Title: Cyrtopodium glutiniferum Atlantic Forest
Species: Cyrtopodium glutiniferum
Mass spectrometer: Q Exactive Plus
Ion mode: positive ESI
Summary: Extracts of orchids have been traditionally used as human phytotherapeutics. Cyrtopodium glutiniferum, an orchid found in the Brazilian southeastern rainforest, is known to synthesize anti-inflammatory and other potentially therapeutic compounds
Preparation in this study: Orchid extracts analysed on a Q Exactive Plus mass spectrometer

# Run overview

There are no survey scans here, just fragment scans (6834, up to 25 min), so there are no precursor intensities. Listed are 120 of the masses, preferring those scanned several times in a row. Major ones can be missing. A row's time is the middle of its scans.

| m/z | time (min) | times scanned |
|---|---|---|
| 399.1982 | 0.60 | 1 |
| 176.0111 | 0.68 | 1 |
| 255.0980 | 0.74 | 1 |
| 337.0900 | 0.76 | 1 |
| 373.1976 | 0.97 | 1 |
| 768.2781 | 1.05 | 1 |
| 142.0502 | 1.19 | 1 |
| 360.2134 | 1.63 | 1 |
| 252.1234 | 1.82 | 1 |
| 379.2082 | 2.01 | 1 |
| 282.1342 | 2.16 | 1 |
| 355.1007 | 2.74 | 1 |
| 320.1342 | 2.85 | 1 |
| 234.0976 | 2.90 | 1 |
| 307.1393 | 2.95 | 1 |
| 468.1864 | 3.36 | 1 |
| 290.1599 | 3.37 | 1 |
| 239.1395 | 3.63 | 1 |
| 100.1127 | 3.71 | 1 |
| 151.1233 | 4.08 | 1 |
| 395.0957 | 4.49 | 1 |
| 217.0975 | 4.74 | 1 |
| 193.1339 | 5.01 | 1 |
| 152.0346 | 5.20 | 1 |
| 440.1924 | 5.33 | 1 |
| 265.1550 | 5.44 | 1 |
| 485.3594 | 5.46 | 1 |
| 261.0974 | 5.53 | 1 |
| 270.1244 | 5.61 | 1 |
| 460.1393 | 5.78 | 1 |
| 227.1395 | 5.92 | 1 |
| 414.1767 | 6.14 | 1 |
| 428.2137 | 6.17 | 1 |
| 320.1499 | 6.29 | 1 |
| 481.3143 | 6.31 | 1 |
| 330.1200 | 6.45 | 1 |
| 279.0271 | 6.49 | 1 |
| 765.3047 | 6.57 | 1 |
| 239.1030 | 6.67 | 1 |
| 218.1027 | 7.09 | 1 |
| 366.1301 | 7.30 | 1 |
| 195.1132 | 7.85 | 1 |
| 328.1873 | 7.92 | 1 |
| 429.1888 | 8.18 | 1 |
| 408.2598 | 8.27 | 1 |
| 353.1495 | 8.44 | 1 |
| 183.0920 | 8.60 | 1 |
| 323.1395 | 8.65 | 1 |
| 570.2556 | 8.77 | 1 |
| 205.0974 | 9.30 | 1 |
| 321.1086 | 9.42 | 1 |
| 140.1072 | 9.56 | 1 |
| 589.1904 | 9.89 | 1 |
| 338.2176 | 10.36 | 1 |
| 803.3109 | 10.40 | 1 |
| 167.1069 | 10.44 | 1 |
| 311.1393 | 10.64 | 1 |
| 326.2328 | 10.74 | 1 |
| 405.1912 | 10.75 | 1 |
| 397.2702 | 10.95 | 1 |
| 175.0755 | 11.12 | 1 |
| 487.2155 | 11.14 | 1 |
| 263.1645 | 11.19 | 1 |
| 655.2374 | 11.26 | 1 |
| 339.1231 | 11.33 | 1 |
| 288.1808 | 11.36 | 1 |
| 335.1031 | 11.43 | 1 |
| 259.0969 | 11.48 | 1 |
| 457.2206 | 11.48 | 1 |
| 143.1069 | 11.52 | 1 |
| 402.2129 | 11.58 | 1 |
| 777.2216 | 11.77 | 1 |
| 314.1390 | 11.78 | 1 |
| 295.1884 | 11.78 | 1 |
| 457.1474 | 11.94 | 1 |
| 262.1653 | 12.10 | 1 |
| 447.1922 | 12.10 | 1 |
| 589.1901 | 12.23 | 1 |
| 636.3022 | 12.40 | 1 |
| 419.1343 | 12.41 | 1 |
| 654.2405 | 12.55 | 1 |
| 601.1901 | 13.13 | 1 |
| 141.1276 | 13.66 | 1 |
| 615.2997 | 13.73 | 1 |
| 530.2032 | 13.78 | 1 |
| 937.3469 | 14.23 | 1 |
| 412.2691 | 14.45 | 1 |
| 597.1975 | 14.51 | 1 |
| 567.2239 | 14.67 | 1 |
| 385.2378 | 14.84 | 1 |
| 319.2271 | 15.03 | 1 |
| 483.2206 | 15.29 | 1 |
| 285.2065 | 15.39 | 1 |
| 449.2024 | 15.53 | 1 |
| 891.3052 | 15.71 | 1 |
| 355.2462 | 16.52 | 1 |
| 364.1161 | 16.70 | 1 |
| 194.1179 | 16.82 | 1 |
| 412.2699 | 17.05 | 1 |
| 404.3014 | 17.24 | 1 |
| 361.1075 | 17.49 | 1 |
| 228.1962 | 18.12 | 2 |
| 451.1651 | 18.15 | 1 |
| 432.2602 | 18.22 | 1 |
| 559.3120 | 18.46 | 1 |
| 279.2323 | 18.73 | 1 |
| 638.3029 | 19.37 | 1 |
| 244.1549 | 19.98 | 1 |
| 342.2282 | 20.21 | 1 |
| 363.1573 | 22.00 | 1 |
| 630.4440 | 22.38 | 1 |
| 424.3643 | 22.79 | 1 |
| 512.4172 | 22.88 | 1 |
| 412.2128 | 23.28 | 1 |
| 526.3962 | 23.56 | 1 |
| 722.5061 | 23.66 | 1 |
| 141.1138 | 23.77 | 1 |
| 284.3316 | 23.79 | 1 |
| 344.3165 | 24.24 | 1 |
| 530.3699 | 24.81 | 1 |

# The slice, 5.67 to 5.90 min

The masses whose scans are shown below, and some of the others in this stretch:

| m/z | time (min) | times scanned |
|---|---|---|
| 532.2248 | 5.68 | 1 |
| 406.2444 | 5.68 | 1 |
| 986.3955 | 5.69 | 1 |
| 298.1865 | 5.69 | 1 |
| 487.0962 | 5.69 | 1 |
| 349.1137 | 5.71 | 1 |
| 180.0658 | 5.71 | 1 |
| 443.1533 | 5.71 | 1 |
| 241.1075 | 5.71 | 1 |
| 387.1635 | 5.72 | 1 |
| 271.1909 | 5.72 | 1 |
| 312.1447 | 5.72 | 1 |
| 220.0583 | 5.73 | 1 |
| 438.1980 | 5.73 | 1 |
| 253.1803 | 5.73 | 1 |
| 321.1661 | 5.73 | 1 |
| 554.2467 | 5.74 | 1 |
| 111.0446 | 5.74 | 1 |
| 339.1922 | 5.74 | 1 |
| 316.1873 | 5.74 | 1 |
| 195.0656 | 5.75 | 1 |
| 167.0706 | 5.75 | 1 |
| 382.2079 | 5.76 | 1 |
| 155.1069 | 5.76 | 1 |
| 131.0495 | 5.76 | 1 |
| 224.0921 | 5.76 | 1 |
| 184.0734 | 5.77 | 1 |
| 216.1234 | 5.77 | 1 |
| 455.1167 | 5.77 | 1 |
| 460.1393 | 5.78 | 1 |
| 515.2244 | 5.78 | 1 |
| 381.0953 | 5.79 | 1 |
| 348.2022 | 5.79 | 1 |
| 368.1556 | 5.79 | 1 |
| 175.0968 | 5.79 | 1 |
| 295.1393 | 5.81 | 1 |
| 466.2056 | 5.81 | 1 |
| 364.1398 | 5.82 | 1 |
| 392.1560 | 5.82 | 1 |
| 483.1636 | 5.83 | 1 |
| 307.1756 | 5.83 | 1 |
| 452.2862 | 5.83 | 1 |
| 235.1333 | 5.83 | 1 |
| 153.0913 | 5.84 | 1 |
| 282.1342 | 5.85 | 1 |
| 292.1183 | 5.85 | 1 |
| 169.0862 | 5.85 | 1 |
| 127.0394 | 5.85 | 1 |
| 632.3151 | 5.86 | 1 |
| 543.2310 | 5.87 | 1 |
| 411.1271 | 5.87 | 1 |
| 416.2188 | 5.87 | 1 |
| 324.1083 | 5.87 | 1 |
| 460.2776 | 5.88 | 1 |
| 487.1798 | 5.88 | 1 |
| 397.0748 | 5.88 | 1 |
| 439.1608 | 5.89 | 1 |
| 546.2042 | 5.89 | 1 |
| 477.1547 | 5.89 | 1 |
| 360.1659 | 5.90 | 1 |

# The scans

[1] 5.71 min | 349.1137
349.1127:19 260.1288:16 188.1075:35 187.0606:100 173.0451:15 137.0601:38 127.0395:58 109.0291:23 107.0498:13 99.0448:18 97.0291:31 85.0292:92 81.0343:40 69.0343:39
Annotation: Composition C14H21O10+; not identified further.
Peaks:
- 69.0343 C4H5O+
- 81.0343 C5H5O+
- 85.0292 C4H5O2+
- 97.0291 C5H5O2+
- 99.0448 C5H7O2+
- 107.0498 C7H7O+
- 109.0291 C6H5O2+
- 127.0395 C6H7O3+
- 137.0601 C8H9O2+
- 173.0451 C7H9O5+ loss of C7H12O5
- 187.0606 C8H11O5+ loss of C6H10O5
- 349.1127 precursor

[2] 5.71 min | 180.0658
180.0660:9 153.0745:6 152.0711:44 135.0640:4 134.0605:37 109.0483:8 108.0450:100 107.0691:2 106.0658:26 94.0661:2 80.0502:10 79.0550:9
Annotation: Composition C9H10NO3+; not identified further.
Peaks:
- 79.0550 C6H7+ loss of C3H3NO3
- 80.0502 C5H6N+ loss of C4H4O3
- 106.0658 C7H8N+ loss of C2H2O3
- 108.0450 C6H6NO+ loss of C3H4O2
- 134.0605 C8H8NO+ loss of CH2O2
- 152.0711 C8H10NO2+ loss of CO
- 180.0660 precursor

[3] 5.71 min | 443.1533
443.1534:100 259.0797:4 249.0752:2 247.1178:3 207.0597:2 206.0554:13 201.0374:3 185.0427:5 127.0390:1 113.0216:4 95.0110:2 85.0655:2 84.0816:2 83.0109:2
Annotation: Small ions: 85.0655 C5H9O+, 84.0816 C5H10N+.

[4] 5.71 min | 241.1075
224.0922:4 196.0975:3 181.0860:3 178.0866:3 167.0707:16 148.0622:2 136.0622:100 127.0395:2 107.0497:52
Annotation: Composition C12H17O5+; not identified further. This scan alone may not settle the call. Much of the strong signal is not assigned to this ion.

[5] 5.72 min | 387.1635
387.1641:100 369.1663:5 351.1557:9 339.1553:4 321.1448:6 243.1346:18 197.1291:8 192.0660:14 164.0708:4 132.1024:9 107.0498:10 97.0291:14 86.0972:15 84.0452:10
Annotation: Small ions: 132.1024 C6H14NO2+, 107.0498 C7H7O+, 97.0291 C5H5O2+, 86.0972 C5H12N+, 84.0452 C4H6NO+. Often a marker: 86.0972 (leucine or isoleucine immonium), 84.0452 (glutamate or glutamine fragment); isomers are possible.

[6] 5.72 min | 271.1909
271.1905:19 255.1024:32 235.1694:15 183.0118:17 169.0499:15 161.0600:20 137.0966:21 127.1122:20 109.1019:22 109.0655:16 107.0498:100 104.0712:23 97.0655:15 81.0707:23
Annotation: Ion C15H27O4+, likely [M+H]+ of C15H26O4; structure open.
Peaks:
- 81.0707 C6H9+ loss of C9H18O4
- 97.0655 C6H9O+ loss of C9H18O3
- 107.0498 C7H7O+
- 109.0655 C7H9O+ loss of C8H18O3
- 109.1019 C8H13+ loss of C7H14O4
- 127.1122 C8H15O+ loss of C7H12O3
- 137.0966 C9H13O+ loss of C6H14O3
- 271.1905 precursor

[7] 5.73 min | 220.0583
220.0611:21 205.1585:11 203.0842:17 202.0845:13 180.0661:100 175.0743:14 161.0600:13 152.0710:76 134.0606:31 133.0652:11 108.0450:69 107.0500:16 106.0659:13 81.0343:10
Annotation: Ion C11H10NO4+, likely [M+H]+ of C11H9NO4; structure open.
Peaks:
- 81.0343 C5H5O+ loss of C6H5NO3
- 106.0659 C7H8N+ loss of C4H2O4
- 107.0500 C7H7O+ loss of C4H3NO3
- 108.0450 C6H6NO+ loss of C5H4O3
- 133.0652 C9H9O+ loss of C2HNO3
- 134.0606 C8H8NO+ loss of C3H2O3
- 161.0600 C10H9O2+ loss of CHNO2
- 220.0611 precursor

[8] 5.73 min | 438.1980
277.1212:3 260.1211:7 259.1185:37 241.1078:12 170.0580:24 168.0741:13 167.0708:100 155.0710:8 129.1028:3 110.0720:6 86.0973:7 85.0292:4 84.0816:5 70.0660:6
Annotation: Ion C18H32NO11+, likely [M+NH4]+ of C18H28O11; structure open.
Structure candidates for C18H28O11 [M+NH4]+, most likely first:
- COc1cc(CO)cc(OC)c1OC(CO)COC1OC(CO)C(O)C(O)C1O (in silico) (12%)
- not listed (88%)
Peaks:
- 85.0292 C4H5O2+
- 155.0710 C8H11O3+
- 167.0708 C9H11O3+
- 170.0580 C8H10O4+•
- 241.1078 C12H17O5+ loss of C6H15NO6
- 259.1185 C12H19O6+ loss of C6H13NO5

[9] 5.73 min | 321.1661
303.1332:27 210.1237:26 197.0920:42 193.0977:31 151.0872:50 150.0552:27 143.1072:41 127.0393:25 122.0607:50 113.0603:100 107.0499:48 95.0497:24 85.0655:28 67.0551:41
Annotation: Tentative composition C13H25N2O7+. This spectrum alone may not be enough to confirm it.
Peaks:
- 67.0551 C5H7+
- 85.0655 C5H9O+
- 95.0497 C6H7O+
- 107.0499 C7H7O+
- 113.0603 C6H9O2+
- 122.0607 C7H8NO+
- 127.0393 C6H7O3+ loss of C7H18N2O4
- 143.1072 C8H15O2+ loss of C5H10N2O5
- 150.0552 C8H8NO2+
- 151.0872 C8H11N2O+
- 193.0977 C10H13N2O2+
- 303.1332 C13H21NO7+•

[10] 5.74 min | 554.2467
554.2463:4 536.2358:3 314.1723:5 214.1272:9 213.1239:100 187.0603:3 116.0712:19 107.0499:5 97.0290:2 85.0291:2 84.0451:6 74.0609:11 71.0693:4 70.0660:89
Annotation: Small ions: 116.0712 C5H10NO2+, 84.0451 C4H6NO+, 74.0609 C3H8NO+, 70.0660 C4H8N+. Often a marker: 70.0660 (proline immonium); isomers are possible.

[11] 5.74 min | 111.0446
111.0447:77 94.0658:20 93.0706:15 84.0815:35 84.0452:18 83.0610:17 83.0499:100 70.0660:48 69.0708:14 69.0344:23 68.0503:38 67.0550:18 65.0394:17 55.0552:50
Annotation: Neutral losses: CO to 83.0499, C2H2O to 69.0344, CO2 to 67.0550, CH2O2 to 65.0394. Small ions: 83.0499 C5H7O+, 67.0550 C5H7+.

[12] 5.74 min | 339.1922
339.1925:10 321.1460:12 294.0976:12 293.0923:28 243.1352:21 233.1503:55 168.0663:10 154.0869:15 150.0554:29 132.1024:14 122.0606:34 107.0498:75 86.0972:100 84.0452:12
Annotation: Small ions: 168.0663 C8H10NO3+, 154.0869 C8H12NO2+, 150.0554 C8H8NO2+, 132.1024 C6H14NO2+, 122.0606 C7H8NO+, 107.0498 C7H7O+, 86.0972 C5H12N+, 84.0452 C4H6NO+. Often a marker: 86.0972 (leucine or isoleucine immonium); isomers are possible. Tentative formulas, best first: C17H27N2O5+, score 0.47.

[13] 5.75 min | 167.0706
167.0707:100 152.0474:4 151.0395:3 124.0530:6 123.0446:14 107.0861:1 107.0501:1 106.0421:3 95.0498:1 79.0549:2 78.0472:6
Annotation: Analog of 4-Allylpyrocatechol (C=CCc1ccc(O)c(O)c1); mass difference +15.9949, +O. 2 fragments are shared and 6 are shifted. That gives C9H10O3 ([M+H]+). Suggests an extra oxygen (hydroxylated or oxidized form). The link is tentative.
Peaks:
- 79.0549 C6H7+ loss of C3H4O3
- 95.0498 C6H7O+ loss of C3H4O2
- 106.0421 C7H6O+•
- 107.0501 C7H7O+ loss of C2H4O2
- 123.0446 C7H7O2+ loss of C2H4O
- 124.0530 C7H8O2+•
- 151.0395 C8H7O3+ loss of CH4
- 152.0474 C8H8O3+•
- 167.0707 precursor

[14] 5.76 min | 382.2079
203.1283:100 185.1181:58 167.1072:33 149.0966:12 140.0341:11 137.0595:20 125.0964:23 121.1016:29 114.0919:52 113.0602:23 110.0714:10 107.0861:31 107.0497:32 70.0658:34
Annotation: Composition C16H32NO9+; not identified further.
Peaks:
- 107.0497 C7H7O+
- 107.0861 C8H11+
- 113.0602 C6H9O2+
- 121.1016 C9H13+
- 125.0964 C8H13O+
- 137.0595 C8H9O2+
- 149.0966 C10H13O+
- 167.1072 C10H15O2+
- 185.1181 C10H17O3+ loss of C6H15NO6
- 203.1283 C10H19O4+ loss of C6H13NO5

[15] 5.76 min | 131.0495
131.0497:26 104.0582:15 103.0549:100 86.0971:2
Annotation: Composition C9H7O+; not identified further.
Peaks:
- 103.0549 C8H7+ loss of CO
- 131.0497 precursor

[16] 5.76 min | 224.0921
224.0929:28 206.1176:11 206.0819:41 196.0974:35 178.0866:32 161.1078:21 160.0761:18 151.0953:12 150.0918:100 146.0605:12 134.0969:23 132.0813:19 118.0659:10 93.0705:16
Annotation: Composition C11H14NO4+; not identified further.
Peaks:
- 93.0705 C7H9+ loss of C4H5NO4
- 118.0659 C8H8N+ loss of C3H6O4
- 132.0813 C9H10N+ loss of C2H4O4
- 134.0969 C9H12N+ loss of C2H2O4
- 146.0605 C9H8NO+ loss of C2H6O3
- 150.0918 C9H12NO+ loss of C2H2O3
- 160.0761 C10H10NO+ loss of CH2O2 + H2O
- 178.0866 C10H12NO2+ loss of CH2O2
- 196.0974 C10H14NO3+ loss of CO
- 206.0819 C11H12NO3+ loss of H2O
- 224.0929 precursor

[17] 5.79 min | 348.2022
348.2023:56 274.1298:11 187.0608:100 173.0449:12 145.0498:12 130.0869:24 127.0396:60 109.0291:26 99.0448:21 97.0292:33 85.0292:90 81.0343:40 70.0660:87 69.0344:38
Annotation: Tentative composition C16H30NO7+.
Peaks:
- 69.0344 C4H5O+
- 70.0660 C4H8N+
- 81.0343 C5H5O+
- 85.0292 C4H5O2+
- 97.0292 C5H5O2+
- 99.0448 C5H7O2+
- 109.0291 C6H5O2+
- 127.0396 C6H7O3+
- 130.0869 C6H12NO2+
- 145.0498 C6H9O4+
- 173.0449 C7H9O5+ loss of C9H21NO2
- 187.0608 C8H11O5+ loss of C8H19NO2
- 274.1298 C12H20NO6+ loss of C4H10O
- 348.2023 precursor

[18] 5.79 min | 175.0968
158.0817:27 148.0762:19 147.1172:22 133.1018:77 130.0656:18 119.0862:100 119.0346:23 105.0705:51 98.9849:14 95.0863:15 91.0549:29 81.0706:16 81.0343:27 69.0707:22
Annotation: Ion C8H15O4+, likely [M+H]+ of C8H14O4; structure open.

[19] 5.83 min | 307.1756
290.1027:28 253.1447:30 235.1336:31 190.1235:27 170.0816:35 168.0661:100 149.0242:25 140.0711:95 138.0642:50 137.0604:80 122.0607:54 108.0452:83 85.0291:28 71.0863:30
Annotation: Neutral losses: 3 H2O to 253.1447. Small ions: 170.0816 C8H12NO3+, 168.0661 C8H10NO3+, 140.0711 C7H10NO2+, 122.0607 C7H8NO+, 108.0452 C6H6NO+, 85.0291 C4H5O2+, 71.0863 C5H11+.

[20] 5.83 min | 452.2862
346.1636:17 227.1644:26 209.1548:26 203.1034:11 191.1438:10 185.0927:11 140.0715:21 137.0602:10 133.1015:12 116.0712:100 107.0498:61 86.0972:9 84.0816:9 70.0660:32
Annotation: Small ions: 140.0715 C7H10NO2+, 133.1015 C10H13+, 116.0712 C5H10NO2+, 107.0498 C7H7O+, 86.0972 C5H12N+, 84.0816 C5H10N+.

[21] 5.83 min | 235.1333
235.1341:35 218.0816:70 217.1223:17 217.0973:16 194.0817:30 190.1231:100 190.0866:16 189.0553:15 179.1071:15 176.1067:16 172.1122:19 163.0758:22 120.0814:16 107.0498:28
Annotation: Neutral losses: H2O to 217.1223. Small ions: 107.0498 C7H7O+.

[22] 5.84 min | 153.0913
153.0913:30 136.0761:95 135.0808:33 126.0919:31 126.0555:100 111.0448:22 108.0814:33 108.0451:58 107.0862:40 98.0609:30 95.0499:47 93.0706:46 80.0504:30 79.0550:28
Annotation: Neutral losses: H2O to 135.0808, C3H6 to 111.0448, CH2O2 to 107.0862, C2H4O2 to 93.0706. Small ions: 135.0808 C9H11O+, 111.0448 C6H7O2+, 108.0814 C7H10N+, 108.0451 C6H6NO+, 107.0862 C8H11+, 98.0609 C5H8NO+, 95.0499 C6H7O+, 93.0706 C7H9+, 80.0504 C5H6N+, 79.0550 C6H7+.

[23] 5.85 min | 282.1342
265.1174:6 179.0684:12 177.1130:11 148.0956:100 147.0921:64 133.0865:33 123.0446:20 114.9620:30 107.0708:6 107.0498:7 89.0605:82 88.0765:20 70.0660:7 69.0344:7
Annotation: Tentative composition C14H20NO5+. This spectrum alone may not be enough to confirm it.

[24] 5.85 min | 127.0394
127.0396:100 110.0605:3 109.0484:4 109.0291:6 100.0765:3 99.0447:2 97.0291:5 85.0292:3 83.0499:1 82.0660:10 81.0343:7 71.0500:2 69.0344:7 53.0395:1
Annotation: Composition C6H7O3+; not identified further. May be an in-source fragment.
Peaks:
- 53.0395 C4H5+ loss of C2H2O3
- 69.0344 C4H5O+ loss of C2H2O2
- 71.0500 C4H7O+ loss of C2O2
- 81.0343 C5H5O+ loss of CH2O2
- 83.0499 C5H7O+ loss of CO2
- 85.0292 C4H5O2+ loss of C2H2O
- 97.0291 C5H5O2+ loss of CH2O
- 99.0447 C5H7O2+ loss of CO
- 109.0291 C6H5O2+ loss of H2O
- 127.0396 precursor

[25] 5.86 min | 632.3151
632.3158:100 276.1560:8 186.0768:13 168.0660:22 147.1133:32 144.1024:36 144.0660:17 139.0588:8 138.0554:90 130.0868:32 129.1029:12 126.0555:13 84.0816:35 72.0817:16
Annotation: Ion C27H46N5O12+, likely [M+H]+ of C27H45N5O12; structure open.
Peaks:
- 72.0817 C4H10N+
- 84.0816 C5H10N+
- 126.0555 C6H8NO2+
- 129.1029 C6H13N2O+
- 130.0868 C6H12NO2+
- 138.0554 C7H8NO2+
- 144.0660 C6H10NO3+
- 144.1024 C7H14NO2+
- 147.1133 C6H15N2O2+
- 168.0660 C8H10NO3+
- 186.0768 C8H12NO4+
- 276.1560 C11H22N3O5+
- 632.3158 precursor

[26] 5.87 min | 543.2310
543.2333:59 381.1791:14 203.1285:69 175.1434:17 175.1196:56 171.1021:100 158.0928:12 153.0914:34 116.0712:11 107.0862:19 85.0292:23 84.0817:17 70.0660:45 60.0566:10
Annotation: Neutral losses: C6H10O5 to 381.1791. Small ions: 171.1021 C9H15O3+, 158.0928 C6H12N3O2+, 116.0712 C5H10NO2+, 107.0862 C8H11+, 85.0292 C4H5O2+, 84.0817 C5H10N+. Often a marker: 84.0817 (lysine or pipecolate immonium); isomers are possible.

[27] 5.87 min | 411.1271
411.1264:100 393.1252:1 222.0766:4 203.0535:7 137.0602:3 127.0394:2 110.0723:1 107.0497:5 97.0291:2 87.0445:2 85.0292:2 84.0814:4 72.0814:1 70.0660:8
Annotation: Small ions: 127.0394 C6H7O3+, 107.0497 C7H7O+, 97.0291 C5H5O2+, 87.0445 C4H7O2+, 85.0292 C4H5O2+, 84.0814 C5H10N+, 72.0814 C4H10N+. Often a marker: 84.0814 (lysine or pipecolate immonium); isomers are possible.

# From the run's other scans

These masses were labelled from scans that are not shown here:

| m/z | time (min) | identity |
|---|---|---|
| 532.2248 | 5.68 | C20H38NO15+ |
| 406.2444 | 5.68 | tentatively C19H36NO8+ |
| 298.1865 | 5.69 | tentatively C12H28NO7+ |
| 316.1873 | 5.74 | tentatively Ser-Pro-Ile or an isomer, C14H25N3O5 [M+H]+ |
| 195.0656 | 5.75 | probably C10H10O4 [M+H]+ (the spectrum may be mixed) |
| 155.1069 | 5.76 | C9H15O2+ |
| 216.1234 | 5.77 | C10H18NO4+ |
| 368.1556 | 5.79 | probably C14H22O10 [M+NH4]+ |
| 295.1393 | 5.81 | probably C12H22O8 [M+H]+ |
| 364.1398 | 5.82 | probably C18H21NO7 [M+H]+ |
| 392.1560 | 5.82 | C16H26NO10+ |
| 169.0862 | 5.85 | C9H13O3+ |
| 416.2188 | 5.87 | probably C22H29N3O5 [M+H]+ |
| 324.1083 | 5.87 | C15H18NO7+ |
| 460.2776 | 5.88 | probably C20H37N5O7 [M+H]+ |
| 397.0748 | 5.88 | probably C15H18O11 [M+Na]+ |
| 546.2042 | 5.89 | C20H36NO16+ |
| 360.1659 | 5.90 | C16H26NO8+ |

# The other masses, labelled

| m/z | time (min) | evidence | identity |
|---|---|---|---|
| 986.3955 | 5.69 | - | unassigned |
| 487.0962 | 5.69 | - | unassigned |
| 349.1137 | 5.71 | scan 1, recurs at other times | C14H21O10+ (perhaps background, or a peak's tail) |
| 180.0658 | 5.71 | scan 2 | C9H10NO3+ |
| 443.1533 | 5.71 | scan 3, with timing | probably [M+Na]+ of the molecule that gives 438.1980 (C18H28O11) |
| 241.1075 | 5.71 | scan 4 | probably C12H17O5+ (the spectrum may be mixed) |
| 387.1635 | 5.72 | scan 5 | unassigned |
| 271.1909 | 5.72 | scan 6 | probably C15H26O4 [M+H]+ |
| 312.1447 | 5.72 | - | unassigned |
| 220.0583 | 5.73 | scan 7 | probably C11H9NO4 [M+H]+ |
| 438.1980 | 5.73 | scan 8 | probably C18H28O11 [M+NH4]+ |
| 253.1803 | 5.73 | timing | probably [M+H-H2O]+ of the molecule that gives 271.1909 (C15H26O4) |
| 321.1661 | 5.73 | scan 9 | tentatively C13H25N2O7+ |
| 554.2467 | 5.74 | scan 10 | unassigned |
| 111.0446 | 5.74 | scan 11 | unassigned |
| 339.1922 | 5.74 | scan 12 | unassigned |
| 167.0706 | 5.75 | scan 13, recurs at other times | probably C9H10O3 [M+H]+ (perhaps background, or a peak's tail) |
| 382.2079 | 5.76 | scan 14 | C16H32NO9+ |
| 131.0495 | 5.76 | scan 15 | C9H7O+ |
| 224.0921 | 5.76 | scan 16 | C11H14NO4+ |
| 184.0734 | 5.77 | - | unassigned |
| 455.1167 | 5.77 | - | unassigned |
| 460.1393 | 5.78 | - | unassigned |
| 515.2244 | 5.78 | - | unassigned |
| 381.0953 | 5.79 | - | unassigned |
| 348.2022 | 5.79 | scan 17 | tentatively C16H30NO7+ |
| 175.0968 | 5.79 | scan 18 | probably C8H14O4 [M+H]+ |
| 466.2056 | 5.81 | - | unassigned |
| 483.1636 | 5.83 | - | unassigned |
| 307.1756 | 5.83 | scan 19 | unassigned |
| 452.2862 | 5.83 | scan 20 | unassigned |
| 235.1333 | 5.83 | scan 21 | unassigned |
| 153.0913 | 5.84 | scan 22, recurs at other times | unassigned (perhaps background, or a peak's tail) |
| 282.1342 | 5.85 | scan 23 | tentatively C14H20NO5+ |
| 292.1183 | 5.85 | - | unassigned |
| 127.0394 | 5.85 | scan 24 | C6H7O3+ |
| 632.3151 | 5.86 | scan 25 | probably C27H45N5O12 [M+H]+ |
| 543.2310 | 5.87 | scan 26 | unassigned |
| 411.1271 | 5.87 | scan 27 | unassigned |
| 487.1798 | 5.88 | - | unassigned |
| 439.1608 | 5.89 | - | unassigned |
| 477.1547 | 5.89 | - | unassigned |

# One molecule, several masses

- At 5.72 min, 2 masses probably come from one molecule, C15H26O4: 271.1909 [M+H]+ and 253.1803 [M+H-H2O]+.
- At 5.73 min, 2 masses probably come from one molecule, C18H28O11: 438.1980 [M+NH4]+ and 443.1533 [M+Na]+.